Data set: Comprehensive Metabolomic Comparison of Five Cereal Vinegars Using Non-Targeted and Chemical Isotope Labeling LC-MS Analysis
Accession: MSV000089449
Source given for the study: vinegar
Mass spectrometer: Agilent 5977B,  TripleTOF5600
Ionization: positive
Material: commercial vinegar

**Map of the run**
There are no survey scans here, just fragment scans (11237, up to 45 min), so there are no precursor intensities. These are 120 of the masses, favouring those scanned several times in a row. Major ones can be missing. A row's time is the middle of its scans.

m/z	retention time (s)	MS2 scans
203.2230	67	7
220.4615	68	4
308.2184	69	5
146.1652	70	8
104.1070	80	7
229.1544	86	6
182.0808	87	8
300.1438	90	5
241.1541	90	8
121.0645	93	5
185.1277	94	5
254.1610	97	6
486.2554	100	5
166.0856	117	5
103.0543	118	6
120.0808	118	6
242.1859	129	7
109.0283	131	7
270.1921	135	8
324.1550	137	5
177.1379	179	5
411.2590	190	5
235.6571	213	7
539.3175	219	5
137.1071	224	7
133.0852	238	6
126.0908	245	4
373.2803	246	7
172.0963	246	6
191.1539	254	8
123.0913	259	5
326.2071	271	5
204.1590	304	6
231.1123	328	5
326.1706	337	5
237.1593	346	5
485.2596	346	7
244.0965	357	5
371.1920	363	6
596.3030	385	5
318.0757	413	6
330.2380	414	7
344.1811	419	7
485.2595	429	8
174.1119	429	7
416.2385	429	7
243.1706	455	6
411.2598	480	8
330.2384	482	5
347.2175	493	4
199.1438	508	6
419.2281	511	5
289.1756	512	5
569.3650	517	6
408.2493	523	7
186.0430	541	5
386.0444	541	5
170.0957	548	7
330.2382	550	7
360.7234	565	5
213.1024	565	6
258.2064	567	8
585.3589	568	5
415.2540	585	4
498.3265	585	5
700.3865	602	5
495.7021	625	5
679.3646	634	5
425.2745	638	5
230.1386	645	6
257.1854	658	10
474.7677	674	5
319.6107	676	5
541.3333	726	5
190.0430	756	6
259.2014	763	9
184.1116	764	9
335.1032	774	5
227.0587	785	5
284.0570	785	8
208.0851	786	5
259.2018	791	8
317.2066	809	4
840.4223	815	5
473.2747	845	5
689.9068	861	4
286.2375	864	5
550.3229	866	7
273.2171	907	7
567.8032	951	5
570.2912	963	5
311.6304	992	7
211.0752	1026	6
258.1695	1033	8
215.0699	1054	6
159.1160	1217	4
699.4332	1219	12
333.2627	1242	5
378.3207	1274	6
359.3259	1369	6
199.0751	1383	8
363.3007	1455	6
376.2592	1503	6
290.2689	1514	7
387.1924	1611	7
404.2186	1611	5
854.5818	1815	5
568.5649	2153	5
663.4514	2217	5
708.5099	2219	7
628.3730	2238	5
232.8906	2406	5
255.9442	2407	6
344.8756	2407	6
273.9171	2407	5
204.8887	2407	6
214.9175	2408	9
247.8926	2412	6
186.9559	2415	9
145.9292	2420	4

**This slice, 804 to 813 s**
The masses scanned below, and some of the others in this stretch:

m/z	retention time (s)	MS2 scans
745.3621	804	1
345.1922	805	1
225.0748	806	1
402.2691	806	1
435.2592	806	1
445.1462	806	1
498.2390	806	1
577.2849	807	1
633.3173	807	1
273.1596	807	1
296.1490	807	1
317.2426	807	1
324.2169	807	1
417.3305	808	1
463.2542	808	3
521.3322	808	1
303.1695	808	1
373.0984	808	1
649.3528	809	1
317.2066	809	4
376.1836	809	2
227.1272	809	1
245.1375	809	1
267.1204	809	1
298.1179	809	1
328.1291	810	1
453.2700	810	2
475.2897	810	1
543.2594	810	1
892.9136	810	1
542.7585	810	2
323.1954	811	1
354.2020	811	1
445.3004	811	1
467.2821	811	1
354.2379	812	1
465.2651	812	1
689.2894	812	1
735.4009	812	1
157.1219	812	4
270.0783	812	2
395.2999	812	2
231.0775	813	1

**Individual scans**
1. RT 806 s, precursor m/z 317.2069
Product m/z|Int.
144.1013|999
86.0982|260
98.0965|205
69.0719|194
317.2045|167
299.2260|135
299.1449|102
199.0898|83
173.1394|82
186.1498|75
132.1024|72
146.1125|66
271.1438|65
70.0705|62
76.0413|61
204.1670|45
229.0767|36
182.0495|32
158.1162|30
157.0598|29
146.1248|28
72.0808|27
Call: Best ion formula, uncertain: C15H29N2O5+. This spectrum alone may not be enough to confirm it. (p = 0.52).
Fragment ions:
317.2045 C15H29N2O5+ (precursor)
186.1498 C10H20NO2+
144.1013 C7H14NO2+
132.1024 C6H14NO2+
98.0965 C6H12N+

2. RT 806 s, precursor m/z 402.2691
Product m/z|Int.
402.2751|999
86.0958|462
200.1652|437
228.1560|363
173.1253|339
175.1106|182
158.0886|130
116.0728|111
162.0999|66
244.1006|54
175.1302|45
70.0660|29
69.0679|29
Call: By mass alone: 86.0958 C5H12N+, 70.0660 C4H8N+. No confident formula. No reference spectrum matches.

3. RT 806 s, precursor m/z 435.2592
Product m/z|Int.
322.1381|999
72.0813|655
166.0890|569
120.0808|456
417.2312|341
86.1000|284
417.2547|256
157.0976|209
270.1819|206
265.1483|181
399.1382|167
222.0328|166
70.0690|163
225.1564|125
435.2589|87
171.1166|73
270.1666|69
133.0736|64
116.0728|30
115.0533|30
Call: Likely formula C22H34N4O5 ([M+H]+, ion C22H35N4O5+).

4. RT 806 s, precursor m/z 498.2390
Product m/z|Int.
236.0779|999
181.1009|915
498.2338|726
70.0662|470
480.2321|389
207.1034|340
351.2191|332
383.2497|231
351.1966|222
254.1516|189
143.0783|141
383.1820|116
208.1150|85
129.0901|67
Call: Neutral losses: H2O to 480.2321. By mass alone: 70.0662 C4H8N+. Candidate ion formulas, none certain: C25H37N3NaO4S+, score 0.13. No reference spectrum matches.

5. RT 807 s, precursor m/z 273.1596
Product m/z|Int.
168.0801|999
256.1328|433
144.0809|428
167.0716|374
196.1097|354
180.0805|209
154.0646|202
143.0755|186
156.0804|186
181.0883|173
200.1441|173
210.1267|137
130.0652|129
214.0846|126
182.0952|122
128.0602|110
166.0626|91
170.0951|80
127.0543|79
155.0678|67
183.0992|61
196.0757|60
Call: Likely formula C16H20N2O2 ([M+H]+, ion C16H21N2O2+). (p = 0.96).
Fragment ions:
256.1328 C16H18NO2+
210.1267 C15H16N+
200.1441 C14H18N+
196.0757 C13H10NO+
181.0883 C13H11N+•
180.0805 C13H10N+
168.0801 C12H10N+
156.0804 C11H10N+
154.0646 C11H8N+
144.0809 C10H10N+
130.0652 C9H8N+
127.0543 C10H7+
Possible structures for C16H20N2O2 [M+H]+ (probability):
CC(C)CC1NC(C(=O)O)Cc2c1[nH]c1ccccc21, p=0.13
CCCCC1NC(C(=O)O)Cc2c1[nH]c1ccccc21, p=0.06
CC(C)=CCc1[nH]c2ccccc2c1CC(N)C(=O)O, p=0.04
not listed, p=0.77

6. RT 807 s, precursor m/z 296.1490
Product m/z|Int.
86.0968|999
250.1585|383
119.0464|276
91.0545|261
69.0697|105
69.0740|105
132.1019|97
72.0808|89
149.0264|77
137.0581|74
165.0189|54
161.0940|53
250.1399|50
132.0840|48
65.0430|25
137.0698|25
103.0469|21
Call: Likely formula C15H21NO5 ([M+H]+, ion C15H22NO5+). (p = 0.89).
Fragment ions:
165.0189 C8H5O4+
132.1019 C6H14NO2+
91.0545 C7H7+
86.0968 C5H12N+
72.0808 C4H10N+
69.0697 C5H9+

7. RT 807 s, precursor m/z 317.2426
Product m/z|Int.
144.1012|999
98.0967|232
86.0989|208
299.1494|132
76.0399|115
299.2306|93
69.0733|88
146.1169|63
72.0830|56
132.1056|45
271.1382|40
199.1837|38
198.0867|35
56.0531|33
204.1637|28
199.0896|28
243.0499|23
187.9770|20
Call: Ion formula C16H33N2O4+; adduct and structure open. (p = 0.95).
Fragment ions:
146.1169 C7H16NO2+
144.1012 C7H14NO2+
98.0967 C6H12N+
76.0399 C2H6NO2+

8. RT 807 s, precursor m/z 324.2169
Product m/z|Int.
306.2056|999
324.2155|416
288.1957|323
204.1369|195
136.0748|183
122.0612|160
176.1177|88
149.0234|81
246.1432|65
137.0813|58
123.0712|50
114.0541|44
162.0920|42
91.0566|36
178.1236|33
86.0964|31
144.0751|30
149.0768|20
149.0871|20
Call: Likely formula C18H29NO4 ([M+H]+, ion C18H30NO4+). (p = 0.96).
Fragment ions:
324.2155 C18H30NO4+ (precursor)
306.2056 C18H28NO3+
288.1957 C18H26NO2+
162.0920 C10H12NO+
149.0234 C8H5O3+
137.0813 C5H13O4+
136.0748 C8H10NO+
122.0612 C7H8NO+
114.0541 C5H8NO2+

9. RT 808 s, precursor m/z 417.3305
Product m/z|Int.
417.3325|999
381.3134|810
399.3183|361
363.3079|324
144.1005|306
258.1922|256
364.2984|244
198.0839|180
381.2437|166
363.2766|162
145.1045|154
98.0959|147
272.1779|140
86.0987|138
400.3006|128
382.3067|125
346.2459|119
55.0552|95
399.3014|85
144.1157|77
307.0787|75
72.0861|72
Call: By mass alone: 98.0959 C6H12N+, 55.0552 C4H7+. No confident formula. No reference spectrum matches.

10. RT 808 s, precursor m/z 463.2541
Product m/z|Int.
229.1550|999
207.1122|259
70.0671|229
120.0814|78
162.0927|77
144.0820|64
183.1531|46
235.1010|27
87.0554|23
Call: Ion formula C23H35N4O6+; adduct and structure open. (p = 1.00).
Fragment ions:
229.1550 C11H21N2O3+
207.1122 C11H15N2O2+
162.0927 C10H12NO+
144.0820 C10H10N+
120.0814 C8H10N+

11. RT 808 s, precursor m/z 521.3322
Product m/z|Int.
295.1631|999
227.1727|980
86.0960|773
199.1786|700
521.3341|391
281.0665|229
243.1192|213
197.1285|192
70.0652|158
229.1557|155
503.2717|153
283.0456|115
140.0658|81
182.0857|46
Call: Likely formula C27H44N4O6 ([M+H]+, ion C27H45N4O6+).

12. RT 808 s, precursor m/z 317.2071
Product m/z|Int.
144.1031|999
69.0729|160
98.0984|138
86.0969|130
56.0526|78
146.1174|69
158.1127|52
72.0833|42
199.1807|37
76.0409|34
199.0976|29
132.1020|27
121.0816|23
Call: By mass alone: 144.1031 C7H14NO2+, 86.0969 C5H12N+. Candidate ion formulas, none certain: C15H29N2O5+, score 0.26. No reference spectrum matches.

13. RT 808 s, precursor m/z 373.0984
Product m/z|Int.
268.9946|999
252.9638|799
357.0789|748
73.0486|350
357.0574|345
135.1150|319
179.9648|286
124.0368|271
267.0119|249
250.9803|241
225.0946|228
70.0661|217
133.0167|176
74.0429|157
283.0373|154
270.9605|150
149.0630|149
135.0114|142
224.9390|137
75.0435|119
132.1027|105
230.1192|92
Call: By mass alone: 132.1027 C6H14NO2+, 75.0435 C3H7O2+, 70.0661 C4H8N+. No confident formula. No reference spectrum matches.

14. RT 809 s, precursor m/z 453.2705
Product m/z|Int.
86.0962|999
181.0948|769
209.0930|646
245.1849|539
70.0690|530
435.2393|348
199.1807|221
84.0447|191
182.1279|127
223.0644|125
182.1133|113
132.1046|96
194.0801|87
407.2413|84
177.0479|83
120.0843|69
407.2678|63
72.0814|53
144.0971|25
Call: Likely formula C22H36N4O6 ([M+H]+, ion C22H37N4O6+). (p = 0.83).
Fragment ions:
435.2393 C22H33N3O6+•
407.2678 C21H35N4O4+
245.1849 C12H25N2O3+
223.0644 C14H9NO2+•
209.0930 C10H13N2O3+
199.1807 C11H23N2O+
182.1279 C9H16N3O+
182.1133 C5H16N3O4+
86.0962 C5H12N+
84.0447 C4H6NO+
72.0814 C4H10N+

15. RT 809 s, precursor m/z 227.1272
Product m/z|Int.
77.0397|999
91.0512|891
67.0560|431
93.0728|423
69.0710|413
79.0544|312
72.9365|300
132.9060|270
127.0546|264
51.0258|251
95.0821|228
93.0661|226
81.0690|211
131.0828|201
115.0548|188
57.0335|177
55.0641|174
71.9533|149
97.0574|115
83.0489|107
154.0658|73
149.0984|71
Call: Ion formula C12H19O4+; adduct and structure open. Much of the strong signal is not assigned to this ion.

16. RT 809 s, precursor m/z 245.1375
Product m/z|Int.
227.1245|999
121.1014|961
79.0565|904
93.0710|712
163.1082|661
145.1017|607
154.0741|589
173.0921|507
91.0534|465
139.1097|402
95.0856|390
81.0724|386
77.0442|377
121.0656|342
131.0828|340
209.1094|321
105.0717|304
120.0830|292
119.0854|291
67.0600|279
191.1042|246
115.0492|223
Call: Neutral losses: C3H9NO2 to 154.0741. By mass alone: 173.0921 C7H13N2O3+, 145.1017 C11H13+, 121.1014 C9H13+, 119.0854 C9H11+, 95.0856 C7H11+, 93.0710 C7H9+. No confident formula. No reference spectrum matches.

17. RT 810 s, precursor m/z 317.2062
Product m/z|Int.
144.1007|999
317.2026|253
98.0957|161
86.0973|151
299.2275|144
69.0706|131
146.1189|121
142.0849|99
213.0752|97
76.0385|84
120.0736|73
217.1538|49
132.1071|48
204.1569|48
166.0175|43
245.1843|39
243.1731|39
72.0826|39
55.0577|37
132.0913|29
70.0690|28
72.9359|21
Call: Best ion formula, uncertain: C15H29N2O5+. This spectrum alone may not be enough to confirm it.

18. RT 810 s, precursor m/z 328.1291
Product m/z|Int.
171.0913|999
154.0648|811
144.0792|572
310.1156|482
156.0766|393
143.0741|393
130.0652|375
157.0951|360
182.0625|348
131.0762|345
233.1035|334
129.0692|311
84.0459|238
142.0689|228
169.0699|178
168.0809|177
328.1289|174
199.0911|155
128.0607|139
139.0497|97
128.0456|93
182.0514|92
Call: Likely formula C17H17N3O4 ([M+H]+, ion C17H18N3O4+). (p = 0.91).
Fragment ions:
328.1289 C17H18N3O4+ (precursor)
233.1035 C13H15NO3+•
171.0913 C11H11N2+
168.0809 C12H10N+
156.0766 C6H10N3O2+
154.0648 C11H8N+
143.0741 C10H9N+•
139.0497 C6H7N2O2+
130.0652 C9H8N+
129.0692 C10H9+
128.0456 C4H6N3O2+

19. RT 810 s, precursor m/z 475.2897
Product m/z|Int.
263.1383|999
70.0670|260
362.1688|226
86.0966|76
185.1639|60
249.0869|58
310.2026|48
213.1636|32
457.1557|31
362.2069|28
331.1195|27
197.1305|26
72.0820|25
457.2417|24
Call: Likely formula C25H38N4O5 ([M+H]+, ion C25H39N4O5+). (p = 0.97). Class: Polypeptides.
Fragment ions:
310.2026 C17H28NO4+
263.1383 C14H19N2O3+
249.0869 C12H13N2O4+
185.1639 C10H21N2O+
86.0966 C5H12N+

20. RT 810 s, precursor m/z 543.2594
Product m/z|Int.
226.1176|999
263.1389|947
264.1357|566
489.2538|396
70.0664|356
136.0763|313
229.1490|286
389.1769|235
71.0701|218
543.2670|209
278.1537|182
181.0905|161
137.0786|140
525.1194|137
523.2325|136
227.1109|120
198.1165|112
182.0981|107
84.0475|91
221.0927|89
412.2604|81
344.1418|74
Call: Best ion formula, uncertain: C31H35N4O5+. (p = 0.54). Class: Benzene and substituted derivatives.
Fragment ions:
543.2670 C31H35N4O5+ (precursor)
489.2538 C28H33N4O4+
389.1769 C25H25O4+
278.1537 C19H20NO+
264.1357 C13H18N3O3+
263.1389 C14H19N2O3+
226.1176 C10H16N3O3+
221.0927 C11H13N2O3+
198.1165 C13H14N2+•
136.0763 C8H10NO+

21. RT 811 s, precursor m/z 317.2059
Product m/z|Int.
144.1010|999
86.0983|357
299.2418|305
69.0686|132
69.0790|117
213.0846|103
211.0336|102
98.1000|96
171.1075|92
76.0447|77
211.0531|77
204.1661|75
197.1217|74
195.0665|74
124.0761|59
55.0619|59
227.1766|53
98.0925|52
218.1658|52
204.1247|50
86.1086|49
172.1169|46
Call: Ion formula C15H29N2O5+; adduct and structure open. A better scan would help confirm this.

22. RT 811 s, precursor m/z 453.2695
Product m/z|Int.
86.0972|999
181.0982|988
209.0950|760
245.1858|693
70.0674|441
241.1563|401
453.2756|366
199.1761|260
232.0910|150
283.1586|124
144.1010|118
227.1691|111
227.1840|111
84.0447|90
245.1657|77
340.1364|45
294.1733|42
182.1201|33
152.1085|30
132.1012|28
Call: Likely formula C22H36N4O6 ([M+H]+, ion C22H37N4O6+). (p = 0.83).
Fragment ions:
453.2756 C22H37N4O6+ (precursor)
245.1858 C12H25N2O3+
245.1657 C15H21N2O+
241.1563 C12H21N2O3+
181.0982 C9H13N2O2+
86.0972 C5H12N+
84.0447 C4H6NO+

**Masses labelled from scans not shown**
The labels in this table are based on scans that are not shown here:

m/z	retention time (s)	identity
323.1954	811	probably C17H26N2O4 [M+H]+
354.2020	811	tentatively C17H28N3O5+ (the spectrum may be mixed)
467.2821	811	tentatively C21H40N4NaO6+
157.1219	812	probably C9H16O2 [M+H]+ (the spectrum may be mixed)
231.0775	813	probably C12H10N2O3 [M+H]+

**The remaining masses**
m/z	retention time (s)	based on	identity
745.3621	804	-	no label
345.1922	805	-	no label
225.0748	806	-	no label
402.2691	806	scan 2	no label
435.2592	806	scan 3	probably C22H34N4O5 [M+H]+
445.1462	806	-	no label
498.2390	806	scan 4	no label
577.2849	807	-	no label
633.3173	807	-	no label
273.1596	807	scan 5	probably C16H20N2O2 [M+H]+
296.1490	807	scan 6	probably C15H21NO5 [M+H]+
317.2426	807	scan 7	C16H33N2O4+
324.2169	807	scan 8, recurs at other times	probably C18H29NO4 [M+H]+ (perhaps background, or a peak's tail)
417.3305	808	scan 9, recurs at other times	no label (perhaps background, or a peak's tail)
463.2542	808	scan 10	C23H35N4O6+
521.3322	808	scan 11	probably C27H44N4O6 [M+H]+
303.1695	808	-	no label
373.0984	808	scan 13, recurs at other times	no label (perhaps background, or a peak's tail)
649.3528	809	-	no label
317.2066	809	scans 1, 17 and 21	tentatively C15H29N2O5+
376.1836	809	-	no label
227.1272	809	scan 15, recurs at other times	probably C12H19O4+ (the spectrum may be mixed) (perhaps background, or a peak's tail)
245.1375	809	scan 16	no label
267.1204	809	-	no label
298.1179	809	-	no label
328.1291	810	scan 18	probably C17H17N3O4 [M+H]+
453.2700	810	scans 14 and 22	probably C22H36N4O6 [M+H]+
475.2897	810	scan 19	probably C25H38N4O5 [M+H]+
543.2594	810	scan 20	tentatively C31H35N4O5+
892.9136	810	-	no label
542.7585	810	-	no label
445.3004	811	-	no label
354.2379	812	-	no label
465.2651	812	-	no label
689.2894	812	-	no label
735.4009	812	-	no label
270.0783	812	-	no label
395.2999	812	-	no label